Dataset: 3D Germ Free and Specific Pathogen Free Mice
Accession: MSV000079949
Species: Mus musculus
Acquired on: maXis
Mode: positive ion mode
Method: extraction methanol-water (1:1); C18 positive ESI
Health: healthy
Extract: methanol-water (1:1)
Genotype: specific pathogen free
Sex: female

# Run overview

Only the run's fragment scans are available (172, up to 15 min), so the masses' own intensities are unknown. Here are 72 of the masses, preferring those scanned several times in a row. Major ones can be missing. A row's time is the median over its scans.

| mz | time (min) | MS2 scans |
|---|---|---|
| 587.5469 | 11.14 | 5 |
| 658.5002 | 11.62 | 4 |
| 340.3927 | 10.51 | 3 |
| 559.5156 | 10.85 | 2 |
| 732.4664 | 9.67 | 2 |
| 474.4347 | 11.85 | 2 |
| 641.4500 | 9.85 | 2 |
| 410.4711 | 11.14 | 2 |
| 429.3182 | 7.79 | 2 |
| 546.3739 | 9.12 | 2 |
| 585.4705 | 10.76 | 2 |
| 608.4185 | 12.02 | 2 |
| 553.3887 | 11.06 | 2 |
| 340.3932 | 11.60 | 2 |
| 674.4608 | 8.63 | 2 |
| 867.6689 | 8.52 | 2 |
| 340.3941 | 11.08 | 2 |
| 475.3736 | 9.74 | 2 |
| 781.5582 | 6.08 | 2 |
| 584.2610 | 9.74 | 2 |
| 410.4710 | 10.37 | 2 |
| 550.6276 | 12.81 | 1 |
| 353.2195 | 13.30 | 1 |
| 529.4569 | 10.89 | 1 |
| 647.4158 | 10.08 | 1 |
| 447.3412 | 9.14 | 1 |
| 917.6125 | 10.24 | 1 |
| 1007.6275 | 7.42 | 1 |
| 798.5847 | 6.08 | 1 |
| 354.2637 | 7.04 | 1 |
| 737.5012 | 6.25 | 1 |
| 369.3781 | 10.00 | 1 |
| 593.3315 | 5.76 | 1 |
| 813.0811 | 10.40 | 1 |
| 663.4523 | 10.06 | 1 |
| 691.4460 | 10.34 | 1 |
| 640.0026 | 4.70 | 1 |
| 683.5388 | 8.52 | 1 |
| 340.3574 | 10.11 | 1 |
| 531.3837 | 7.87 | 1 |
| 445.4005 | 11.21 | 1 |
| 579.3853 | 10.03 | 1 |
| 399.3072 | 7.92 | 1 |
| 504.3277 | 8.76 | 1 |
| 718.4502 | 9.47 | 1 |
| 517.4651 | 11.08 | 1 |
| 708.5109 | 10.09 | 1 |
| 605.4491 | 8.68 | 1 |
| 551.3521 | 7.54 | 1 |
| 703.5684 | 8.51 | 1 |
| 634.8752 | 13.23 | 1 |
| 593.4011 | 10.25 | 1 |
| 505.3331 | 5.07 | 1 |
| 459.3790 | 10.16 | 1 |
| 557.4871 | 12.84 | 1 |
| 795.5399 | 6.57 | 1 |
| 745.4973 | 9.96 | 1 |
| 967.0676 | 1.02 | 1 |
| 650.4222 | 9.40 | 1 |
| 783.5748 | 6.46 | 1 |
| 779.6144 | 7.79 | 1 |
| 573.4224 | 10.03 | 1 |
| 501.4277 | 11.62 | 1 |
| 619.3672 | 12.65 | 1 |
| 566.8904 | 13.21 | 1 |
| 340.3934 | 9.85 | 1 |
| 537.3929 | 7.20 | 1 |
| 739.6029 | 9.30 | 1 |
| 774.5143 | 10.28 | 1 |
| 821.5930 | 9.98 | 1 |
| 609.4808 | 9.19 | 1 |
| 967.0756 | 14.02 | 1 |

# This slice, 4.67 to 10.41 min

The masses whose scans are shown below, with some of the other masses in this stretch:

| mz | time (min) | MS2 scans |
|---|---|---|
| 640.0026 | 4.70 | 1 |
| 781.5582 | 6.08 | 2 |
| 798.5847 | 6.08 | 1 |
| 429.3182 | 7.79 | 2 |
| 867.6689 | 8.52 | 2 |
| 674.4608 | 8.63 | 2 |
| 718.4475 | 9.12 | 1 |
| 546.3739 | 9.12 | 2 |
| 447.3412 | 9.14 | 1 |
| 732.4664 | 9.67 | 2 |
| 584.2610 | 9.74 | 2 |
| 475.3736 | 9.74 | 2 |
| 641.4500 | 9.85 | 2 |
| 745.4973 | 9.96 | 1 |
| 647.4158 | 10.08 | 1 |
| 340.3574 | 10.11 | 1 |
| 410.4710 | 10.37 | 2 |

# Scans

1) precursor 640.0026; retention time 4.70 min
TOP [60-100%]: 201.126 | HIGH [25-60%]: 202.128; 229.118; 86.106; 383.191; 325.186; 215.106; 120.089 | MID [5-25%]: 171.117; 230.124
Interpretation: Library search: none. Formula: undetermined. Small ions: 171.117 C13H15+.

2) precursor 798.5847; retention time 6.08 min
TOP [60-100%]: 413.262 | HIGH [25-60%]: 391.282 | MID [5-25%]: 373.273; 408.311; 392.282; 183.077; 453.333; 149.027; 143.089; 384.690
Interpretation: Tentative composition C48H80NO8+. This ion alone may not settle the call. Much of the strong signal is not assigned to this ion.

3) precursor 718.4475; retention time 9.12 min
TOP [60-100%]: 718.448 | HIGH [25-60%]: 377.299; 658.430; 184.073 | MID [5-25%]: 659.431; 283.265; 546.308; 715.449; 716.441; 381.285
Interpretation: Fragments are those of a phosphatidylcholine. Mass fits PC 32:8, C40H64NO8P, as [M+H]+.
Peak formulas, by exact mass: 184.073: C5H15NO4P+ | 283.265: C18H35O2+ | 659.431: C38H62NO6P+•

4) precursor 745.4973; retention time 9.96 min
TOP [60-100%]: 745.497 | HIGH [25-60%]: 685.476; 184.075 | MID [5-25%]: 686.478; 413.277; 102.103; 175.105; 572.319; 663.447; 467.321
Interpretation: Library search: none. Formula: undetermined. Precursor loses C2H4O2 to 685.476. Small ions: 102.103 C4H12N3+.

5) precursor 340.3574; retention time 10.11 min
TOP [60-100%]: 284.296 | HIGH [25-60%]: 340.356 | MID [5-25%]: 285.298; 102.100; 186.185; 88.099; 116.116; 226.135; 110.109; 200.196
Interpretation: Tentative composition C22H46NO+.
Peak formulas, by exact mass: 186.185: C11H24NO+ | 284.296: C18H38NO+ | 340.356: precursor

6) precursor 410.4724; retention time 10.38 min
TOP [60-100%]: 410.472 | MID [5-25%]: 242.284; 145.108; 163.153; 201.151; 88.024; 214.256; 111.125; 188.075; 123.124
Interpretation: Tentative composition C28H60N+.

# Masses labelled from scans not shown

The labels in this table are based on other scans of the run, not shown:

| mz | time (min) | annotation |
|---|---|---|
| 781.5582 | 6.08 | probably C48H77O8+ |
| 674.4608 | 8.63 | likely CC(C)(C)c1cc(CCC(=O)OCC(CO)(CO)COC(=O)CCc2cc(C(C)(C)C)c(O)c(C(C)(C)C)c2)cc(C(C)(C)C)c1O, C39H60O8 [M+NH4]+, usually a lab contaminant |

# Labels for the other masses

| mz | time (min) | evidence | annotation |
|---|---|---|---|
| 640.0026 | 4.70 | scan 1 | no label |
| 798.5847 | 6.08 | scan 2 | tentatively C48H80NO8+ (the spectrum may be mixed) |
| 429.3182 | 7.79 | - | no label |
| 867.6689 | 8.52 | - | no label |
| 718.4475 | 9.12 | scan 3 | PC 32:8, C40H64NO8P [M+H]+ |
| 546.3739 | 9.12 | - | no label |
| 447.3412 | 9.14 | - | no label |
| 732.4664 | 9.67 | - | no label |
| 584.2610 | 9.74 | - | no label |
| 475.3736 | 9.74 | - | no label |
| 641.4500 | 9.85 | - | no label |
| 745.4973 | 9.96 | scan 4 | no label |
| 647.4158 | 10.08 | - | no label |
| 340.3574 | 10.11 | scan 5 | tentatively C22H46NO+ |
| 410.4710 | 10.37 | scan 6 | tentatively C28H60N+ |